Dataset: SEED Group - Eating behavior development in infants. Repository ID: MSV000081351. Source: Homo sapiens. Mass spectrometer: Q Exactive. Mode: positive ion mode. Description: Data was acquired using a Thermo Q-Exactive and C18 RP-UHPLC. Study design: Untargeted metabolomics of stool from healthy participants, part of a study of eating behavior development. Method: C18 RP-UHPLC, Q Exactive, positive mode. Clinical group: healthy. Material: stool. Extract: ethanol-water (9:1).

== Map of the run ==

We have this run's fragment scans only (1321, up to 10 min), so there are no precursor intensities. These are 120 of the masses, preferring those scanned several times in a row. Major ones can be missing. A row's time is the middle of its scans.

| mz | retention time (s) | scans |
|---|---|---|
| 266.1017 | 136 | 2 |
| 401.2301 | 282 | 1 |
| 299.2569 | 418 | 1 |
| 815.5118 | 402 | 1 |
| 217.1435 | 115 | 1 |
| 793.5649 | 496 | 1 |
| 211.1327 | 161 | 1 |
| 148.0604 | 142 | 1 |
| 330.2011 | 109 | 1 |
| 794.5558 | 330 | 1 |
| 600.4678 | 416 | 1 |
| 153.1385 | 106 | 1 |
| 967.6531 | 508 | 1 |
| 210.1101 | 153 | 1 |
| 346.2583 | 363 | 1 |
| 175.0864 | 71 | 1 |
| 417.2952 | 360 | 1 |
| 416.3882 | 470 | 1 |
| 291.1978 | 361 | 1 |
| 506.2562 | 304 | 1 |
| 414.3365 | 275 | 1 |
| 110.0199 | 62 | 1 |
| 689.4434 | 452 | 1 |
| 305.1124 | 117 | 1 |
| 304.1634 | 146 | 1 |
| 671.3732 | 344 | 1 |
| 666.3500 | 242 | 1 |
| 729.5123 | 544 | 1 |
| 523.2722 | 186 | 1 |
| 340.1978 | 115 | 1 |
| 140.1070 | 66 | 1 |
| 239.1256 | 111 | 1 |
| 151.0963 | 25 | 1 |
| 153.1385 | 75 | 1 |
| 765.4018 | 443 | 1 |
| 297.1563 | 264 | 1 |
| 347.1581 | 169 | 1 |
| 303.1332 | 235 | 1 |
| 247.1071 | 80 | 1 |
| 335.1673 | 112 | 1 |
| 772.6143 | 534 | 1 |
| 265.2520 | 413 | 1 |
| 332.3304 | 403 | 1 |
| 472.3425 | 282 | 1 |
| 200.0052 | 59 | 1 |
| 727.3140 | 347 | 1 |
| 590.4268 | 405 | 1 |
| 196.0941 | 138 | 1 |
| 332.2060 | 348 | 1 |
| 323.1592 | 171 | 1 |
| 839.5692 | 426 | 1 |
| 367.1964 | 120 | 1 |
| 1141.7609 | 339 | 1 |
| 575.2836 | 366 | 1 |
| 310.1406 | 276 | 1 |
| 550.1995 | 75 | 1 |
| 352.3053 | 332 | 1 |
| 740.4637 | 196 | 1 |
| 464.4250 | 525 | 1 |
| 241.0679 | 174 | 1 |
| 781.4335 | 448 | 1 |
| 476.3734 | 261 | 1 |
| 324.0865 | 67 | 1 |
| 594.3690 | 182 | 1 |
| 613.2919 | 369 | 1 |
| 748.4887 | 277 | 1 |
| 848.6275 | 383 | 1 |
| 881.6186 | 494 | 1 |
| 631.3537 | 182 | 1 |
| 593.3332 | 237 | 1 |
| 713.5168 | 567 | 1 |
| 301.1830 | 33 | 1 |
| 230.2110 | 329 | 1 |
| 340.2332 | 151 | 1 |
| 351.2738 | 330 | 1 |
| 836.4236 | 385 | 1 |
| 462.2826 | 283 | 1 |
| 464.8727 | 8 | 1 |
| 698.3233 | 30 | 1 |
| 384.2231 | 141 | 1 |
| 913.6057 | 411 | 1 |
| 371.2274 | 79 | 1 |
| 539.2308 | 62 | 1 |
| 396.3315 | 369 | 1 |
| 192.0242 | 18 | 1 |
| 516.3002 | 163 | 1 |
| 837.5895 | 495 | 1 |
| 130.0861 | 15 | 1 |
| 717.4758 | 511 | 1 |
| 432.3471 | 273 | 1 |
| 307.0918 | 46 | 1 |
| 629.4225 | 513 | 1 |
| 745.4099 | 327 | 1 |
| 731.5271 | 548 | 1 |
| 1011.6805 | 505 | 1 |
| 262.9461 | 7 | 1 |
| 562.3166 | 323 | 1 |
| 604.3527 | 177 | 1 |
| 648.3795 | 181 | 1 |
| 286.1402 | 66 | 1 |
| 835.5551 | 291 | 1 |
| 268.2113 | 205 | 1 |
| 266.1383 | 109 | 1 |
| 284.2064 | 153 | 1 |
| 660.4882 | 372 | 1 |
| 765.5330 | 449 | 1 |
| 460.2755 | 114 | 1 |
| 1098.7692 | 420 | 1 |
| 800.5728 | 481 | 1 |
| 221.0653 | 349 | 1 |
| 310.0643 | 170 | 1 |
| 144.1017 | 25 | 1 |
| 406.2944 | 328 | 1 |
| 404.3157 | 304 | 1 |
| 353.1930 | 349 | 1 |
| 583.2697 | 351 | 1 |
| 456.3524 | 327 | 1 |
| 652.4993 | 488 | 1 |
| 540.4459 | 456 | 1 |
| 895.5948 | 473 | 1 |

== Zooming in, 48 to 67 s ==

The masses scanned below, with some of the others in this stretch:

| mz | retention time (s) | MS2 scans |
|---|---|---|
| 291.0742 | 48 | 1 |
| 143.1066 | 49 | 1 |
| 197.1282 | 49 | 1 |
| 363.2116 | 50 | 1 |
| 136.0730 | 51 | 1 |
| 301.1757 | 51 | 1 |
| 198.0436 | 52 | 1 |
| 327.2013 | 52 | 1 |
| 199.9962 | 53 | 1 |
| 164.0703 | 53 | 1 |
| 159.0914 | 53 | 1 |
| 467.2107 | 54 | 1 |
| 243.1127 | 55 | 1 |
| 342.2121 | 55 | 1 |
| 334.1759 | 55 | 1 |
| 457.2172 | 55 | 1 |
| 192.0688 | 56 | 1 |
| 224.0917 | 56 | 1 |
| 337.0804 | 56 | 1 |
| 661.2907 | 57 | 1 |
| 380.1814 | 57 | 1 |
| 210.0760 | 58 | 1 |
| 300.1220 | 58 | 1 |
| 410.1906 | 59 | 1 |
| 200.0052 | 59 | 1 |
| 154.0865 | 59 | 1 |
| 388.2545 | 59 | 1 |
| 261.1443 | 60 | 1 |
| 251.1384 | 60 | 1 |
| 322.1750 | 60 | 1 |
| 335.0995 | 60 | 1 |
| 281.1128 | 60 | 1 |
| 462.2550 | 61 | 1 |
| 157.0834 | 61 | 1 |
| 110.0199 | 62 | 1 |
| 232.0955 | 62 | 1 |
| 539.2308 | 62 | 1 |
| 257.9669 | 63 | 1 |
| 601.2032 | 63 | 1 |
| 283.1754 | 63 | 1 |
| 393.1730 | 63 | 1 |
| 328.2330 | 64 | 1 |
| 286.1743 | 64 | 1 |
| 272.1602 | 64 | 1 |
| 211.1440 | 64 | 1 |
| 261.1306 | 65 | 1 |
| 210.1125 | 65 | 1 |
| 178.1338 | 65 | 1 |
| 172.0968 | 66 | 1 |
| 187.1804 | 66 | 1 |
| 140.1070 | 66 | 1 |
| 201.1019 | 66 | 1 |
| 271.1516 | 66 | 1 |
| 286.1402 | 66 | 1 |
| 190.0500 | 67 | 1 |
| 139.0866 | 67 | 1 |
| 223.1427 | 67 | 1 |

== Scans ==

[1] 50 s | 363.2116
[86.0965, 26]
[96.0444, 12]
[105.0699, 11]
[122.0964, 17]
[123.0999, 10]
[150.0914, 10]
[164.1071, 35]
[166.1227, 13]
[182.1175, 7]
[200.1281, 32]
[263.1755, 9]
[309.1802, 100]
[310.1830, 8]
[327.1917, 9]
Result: Likely formula C16H30N2O7 ([M+H]+, ion C16H31N2O7+).

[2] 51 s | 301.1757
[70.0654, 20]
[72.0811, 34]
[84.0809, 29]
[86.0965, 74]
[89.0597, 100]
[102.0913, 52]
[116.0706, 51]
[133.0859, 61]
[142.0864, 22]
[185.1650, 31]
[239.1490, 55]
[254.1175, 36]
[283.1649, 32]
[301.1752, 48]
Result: Likely formula C14H24N2O5 ([M+H]+, ion C14H25N2O5+). This scan alone may not settle the call.

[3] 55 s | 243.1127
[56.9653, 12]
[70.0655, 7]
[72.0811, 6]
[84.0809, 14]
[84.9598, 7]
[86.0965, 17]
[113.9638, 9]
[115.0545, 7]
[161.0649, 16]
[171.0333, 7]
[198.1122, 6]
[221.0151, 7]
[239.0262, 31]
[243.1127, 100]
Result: Tentative composition C14H15N2O2+. Another ion of the same compound would help confirm this.

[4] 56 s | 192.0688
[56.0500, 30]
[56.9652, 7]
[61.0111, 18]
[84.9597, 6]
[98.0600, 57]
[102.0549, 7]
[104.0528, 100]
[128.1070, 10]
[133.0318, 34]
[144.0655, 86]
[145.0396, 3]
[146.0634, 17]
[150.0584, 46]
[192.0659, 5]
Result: Level 2: N-acetyl-dl-methionine | C7H13NO3S | [M+H]+ | CSCCC(N=C(C)O)C(=O)O Ambiguous: CCCC(=O)NC(CS)C(=O)O fits too.

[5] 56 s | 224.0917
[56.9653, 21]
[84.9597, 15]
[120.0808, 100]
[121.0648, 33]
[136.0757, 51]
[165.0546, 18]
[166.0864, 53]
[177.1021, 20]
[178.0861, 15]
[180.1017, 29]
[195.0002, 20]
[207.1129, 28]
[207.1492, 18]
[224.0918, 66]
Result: Likely formula C11H13NO4 ([M+H]+, ion C11H14NO4+). Class: Carboxylic acids and derivatives.
Chance of each structure for C11H13NO4 [M+H]+: 2-[(2-hydroxyacetyl)amino]-3-phenylpropanoic acid, O=C(CO)NC(Cc1ccccc1)C(=O)O (0.31); not listed (0.69)

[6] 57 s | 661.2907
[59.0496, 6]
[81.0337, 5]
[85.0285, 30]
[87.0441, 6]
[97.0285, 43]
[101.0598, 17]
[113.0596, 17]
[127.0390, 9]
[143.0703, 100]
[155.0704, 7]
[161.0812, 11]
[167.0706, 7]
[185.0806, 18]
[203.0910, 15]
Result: Tentative composition C27H49O18+.

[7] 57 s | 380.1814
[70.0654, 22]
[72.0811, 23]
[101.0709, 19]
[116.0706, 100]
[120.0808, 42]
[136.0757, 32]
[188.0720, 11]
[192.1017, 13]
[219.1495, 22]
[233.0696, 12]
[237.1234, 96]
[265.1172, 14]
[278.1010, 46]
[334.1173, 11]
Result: Likely formula C18H25N3O6 ([M+H]+, ion C18H26N3O6+). Class: Carboxylic acids and derivatives.
Chance of each structure for C18H25N3O6 [M+H]+: Thr-Tyr-Pro, CC(O)C(N)C(=O)NC(Cc1ccc(O)cc1)C(=O)N1CCCC1C(=O)O (0.18); Tyr-Thr-Pro, CC(O)C(NC(=O)C(N)Cc1ccc(O)cc1)C(=O)N1CCCC1C(=O)O (0.07); not listed (0.75)

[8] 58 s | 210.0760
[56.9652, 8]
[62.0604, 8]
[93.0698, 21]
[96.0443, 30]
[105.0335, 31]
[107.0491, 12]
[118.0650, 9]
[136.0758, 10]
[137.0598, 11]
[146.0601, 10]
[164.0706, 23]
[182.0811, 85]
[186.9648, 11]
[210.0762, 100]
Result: Likely formula C10H11NO4 ([M+H]+, ion C10H12NO4+).

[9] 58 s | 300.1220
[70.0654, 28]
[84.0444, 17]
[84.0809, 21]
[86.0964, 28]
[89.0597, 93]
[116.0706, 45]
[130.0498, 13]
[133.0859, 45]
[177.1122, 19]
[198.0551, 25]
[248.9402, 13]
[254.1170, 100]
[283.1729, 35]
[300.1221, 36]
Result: Tentative composition C17H18NO4+.

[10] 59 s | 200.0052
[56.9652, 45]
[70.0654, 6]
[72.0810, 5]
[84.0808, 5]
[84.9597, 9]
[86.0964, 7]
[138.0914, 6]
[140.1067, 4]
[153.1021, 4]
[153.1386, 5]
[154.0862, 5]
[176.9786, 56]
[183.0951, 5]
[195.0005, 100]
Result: Probably not a sample metabolite as such: calcium adduct ion, CaC6H10NO2S+.

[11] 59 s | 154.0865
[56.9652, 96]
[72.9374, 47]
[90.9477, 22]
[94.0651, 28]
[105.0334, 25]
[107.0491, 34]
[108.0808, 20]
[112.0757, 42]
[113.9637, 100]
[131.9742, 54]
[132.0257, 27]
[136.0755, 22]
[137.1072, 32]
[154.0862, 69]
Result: Tentative composition C8H12NO2+.

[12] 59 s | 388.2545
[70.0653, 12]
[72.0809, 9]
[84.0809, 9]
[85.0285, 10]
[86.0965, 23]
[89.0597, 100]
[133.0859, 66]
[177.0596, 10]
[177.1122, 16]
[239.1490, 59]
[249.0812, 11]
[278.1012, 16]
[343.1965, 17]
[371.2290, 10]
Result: Likely formula C17H30N4O5 ([M+NH4]+, ion C17H34N5O5+). This scan alone may not settle the call.

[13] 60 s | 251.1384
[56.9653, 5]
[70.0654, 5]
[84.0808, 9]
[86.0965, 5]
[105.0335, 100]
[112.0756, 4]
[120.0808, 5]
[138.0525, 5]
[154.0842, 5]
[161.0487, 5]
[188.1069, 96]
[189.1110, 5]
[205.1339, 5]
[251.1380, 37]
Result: Likely 2-amino-6-(phenylformamido)hexanoic acid, NC(CCCCNC(=O)c1ccccc1)C(=O)O (C13H18N2O3, [M+H]+).
Chance of each structure for C13H18N2O3 [M+H]+: 2-amino-6-(phenylformamido)hexanoic acid, NC(CCCCNC(=O)c1ccccc1)C(=O)O (0.73); not listed (0.27)

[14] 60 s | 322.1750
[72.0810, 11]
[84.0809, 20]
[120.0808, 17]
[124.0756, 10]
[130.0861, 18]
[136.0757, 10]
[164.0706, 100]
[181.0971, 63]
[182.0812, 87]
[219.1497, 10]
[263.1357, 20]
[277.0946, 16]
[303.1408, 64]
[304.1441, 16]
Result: Tentative composition C16H24N3O4+. This scan alone may not settle the call.

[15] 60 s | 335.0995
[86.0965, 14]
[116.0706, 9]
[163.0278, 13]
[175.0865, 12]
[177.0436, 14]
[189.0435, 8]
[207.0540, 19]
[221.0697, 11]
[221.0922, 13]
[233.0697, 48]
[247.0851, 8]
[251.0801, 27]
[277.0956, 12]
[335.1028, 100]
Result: Probably not a sample metabolite as such: calcium adduct ion, CaC10H21N3O7+.

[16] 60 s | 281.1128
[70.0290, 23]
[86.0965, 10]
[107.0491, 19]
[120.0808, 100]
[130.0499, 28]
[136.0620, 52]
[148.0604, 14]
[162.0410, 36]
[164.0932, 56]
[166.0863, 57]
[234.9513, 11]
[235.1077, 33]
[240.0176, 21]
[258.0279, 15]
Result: [M+H]+ of C13H16N2O5; a weak lead is Asp-Phe, NC(CC(=O)O)C(=O)NC(Cc1ccccc1)C(=O)O or something close to it.

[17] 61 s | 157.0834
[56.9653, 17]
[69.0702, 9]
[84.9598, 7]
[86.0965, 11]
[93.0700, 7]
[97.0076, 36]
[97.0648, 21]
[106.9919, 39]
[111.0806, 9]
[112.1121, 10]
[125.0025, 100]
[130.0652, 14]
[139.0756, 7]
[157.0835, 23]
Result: Unknown.

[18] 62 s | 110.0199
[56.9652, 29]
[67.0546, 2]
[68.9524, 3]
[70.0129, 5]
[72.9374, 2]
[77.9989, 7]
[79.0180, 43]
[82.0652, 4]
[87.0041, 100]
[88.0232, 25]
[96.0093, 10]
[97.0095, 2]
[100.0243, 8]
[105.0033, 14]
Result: Likely inorganic or metal-containing ion. This scan alone may not settle the call.

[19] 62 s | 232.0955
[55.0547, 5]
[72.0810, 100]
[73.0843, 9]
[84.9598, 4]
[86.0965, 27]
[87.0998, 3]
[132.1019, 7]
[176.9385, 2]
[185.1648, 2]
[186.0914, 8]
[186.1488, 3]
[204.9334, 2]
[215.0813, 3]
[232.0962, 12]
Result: Tentative composition C11H15NNaO3+. Another ion of the same compound would help confirm this.

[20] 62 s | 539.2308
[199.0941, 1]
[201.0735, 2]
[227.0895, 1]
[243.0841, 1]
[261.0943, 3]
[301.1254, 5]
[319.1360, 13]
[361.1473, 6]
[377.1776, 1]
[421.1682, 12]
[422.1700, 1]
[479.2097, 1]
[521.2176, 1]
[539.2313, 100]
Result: Tentative composition C21H40NaO14+.

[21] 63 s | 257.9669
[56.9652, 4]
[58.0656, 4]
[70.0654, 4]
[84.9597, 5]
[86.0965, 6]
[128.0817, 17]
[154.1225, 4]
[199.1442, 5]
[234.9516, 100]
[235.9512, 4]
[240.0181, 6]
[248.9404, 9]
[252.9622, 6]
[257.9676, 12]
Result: No annotation.

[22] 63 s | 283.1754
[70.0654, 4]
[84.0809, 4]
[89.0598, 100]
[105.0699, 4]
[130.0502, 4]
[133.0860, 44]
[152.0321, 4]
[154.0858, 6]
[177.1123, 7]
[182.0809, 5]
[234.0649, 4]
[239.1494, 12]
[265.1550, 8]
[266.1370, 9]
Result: [M+H]+ of C12H26O7; best candidate, uncertain: Hexaethylene glycol, OCCOCCOCCOCCOCCOCCO.
Chance of each structure for C12H26O7 [M+H]+: Hexaethylene glycol, OCCOCCOCCOCCOCCOCCO (0.58); OCCOCCOCCOCCOCCC(O)CO (0.04); not listed (0.38)

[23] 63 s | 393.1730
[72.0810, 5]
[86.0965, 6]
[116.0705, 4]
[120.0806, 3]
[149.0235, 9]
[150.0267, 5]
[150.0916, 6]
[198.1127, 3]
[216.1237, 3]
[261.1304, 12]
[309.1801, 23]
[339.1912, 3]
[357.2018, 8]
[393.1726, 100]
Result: Mass differences fit C5H8O4 to 261.1304. Fragments with one fitting formula: 150.0916 C9H12NO+, 120.0806 C8H10N+, 116.0705 C5H10NO2+, 86.0965 C5H12N+, 72.0810 C4H10N+. Often a marker: 86.0965 (leucine or isoleucine immonium); isomers are possible.

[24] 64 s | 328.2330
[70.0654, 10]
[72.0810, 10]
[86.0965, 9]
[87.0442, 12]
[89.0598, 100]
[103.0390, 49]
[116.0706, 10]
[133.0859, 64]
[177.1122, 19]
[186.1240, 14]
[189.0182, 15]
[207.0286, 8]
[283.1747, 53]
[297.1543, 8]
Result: Likely formula C14H30O7 ([M+NH4]+, ion C14H34NO7+).
Chance of each structure for C14H30O7 [M+NH4]+: CCOCCOCCOCCOCCOCCOCCO (0.38); CCC(O)COCCOCCOCCOCCOCCO (0.04); not listed (0.58)

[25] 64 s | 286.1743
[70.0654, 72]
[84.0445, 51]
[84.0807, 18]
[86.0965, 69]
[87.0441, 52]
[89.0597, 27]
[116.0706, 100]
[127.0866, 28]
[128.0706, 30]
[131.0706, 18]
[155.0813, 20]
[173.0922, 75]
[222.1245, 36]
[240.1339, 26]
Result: Likely formula C13H23N3O4 ([M+H]+, ion C13H24N3O4+).

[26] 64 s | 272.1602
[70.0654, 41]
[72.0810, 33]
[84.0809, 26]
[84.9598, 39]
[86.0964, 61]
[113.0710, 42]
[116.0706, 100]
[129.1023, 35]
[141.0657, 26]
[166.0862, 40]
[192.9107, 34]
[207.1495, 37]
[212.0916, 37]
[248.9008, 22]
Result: Tentative composition C12H22N3O4+. Class: Carboxylic acids and derivatives.
Chance of each structure for C12H21N3O4 [M+H]+: Gly-Val-Pro, CC(C)C(NC(=O)CN)C(=O)N1CCCC1C(=O)O (0.14); Val-Gly-Pro, CC(C)C(N)C(=O)NCC(=O)N1CCCC1C(=O)O (0.09); not listed (0.77)

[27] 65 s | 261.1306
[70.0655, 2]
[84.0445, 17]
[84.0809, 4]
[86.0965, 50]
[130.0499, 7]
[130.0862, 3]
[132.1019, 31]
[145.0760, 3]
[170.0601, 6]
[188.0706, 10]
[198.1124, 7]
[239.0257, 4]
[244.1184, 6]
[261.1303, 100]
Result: Fragments with one fitting formula: 132.1019 C6H14NO2+, 130.0862 C6H12NO2+, 86.0965 C5H12N+, 84.0809 C5H10N+, 84.0445 C4H6NO+. Often a marker: 86.0965 (leucine or isoleucine immonium), 84.0445 (glutamate or glutamine fragment); isomers are possible.

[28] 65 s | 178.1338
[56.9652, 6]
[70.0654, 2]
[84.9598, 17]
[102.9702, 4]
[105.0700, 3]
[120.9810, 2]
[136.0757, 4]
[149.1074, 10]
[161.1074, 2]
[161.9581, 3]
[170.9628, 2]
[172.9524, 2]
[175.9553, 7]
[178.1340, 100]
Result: Tentative composition C10H16N3+. Another ion of the same compound would help confirm this.

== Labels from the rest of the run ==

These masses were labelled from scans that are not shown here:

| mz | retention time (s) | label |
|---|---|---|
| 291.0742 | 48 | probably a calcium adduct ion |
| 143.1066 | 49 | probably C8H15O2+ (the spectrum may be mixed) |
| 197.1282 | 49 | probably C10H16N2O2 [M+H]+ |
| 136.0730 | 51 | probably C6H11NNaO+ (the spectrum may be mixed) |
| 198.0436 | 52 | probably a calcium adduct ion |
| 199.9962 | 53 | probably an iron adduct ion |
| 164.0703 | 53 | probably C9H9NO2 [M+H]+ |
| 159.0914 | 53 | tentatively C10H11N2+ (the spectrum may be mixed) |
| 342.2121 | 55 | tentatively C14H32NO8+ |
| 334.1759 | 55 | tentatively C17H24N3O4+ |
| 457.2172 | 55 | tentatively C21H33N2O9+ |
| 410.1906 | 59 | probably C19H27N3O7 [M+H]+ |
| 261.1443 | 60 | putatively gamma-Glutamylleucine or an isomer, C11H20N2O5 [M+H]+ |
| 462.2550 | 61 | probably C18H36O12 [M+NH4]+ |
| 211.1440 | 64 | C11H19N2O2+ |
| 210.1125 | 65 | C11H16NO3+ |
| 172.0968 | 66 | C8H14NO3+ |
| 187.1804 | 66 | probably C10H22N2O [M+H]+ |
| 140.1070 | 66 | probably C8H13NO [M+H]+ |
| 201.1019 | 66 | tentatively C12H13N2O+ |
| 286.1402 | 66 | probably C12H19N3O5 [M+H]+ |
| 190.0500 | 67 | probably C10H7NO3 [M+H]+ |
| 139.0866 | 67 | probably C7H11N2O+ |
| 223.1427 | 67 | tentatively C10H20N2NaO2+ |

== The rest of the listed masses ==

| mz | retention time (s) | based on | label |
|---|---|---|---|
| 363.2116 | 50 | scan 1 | probably C16H30N2O7 [M+H]+ |
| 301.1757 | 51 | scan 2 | probably C14H24N2O5 [M+H]+ |
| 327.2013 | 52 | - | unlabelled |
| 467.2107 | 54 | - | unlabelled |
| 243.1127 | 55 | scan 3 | tentatively C14H15N2O2+ |
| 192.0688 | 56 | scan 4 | putatively N-acetyl-dl-methionine or an isomer, C7H13NO3S [M+H]+ |
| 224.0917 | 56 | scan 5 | probably C11H13NO4 [M+H]+ |
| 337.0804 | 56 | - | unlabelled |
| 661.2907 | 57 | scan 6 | tentatively C27H49O18+ |
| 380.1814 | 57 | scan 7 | probably C18H25N3O6 [M+H]+ |
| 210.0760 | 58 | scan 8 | probably C10H11NO4 [M+H]+ |
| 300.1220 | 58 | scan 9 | tentatively C17H18NO4+ |
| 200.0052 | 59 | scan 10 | probably a calcium adduct ion |
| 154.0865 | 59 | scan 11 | tentatively C8H12NO2+ |
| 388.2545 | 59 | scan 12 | probably C17H30N4O5 [M+NH4]+ |
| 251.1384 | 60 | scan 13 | likely 2-amino-6-(phenylformamido)hexanoic acid, C13H18N2O3 [M+H]+ |
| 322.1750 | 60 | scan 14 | tentatively C16H24N3O4+ |
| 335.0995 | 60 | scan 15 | probably a calcium adduct ion |
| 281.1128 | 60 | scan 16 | tentatively Asp-Phe or an isomer, C13H16N2O5 [M+H]+ |
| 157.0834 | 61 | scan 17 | unlabelled |
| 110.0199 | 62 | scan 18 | probably an inorganic or metal-containing ion |
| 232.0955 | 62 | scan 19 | tentatively C11H15NNaO3+ |
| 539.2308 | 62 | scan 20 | tentatively C21H40NaO14+ |
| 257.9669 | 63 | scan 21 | unlabelled |
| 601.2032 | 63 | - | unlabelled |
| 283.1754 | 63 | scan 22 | tentatively Hexaethylene glycol, C12H26O7 [M+H]+, usually a lab contaminant |
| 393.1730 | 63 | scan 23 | unlabelled |
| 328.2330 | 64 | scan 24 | probably C14H30O7 [M+NH4]+ |
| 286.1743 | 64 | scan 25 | probably C13H23N3O4 [M+H]+ |
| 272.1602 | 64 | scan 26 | tentatively C12H22N3O4+ |
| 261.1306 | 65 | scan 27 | unlabelled |
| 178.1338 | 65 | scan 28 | tentatively C10H16N3+ |
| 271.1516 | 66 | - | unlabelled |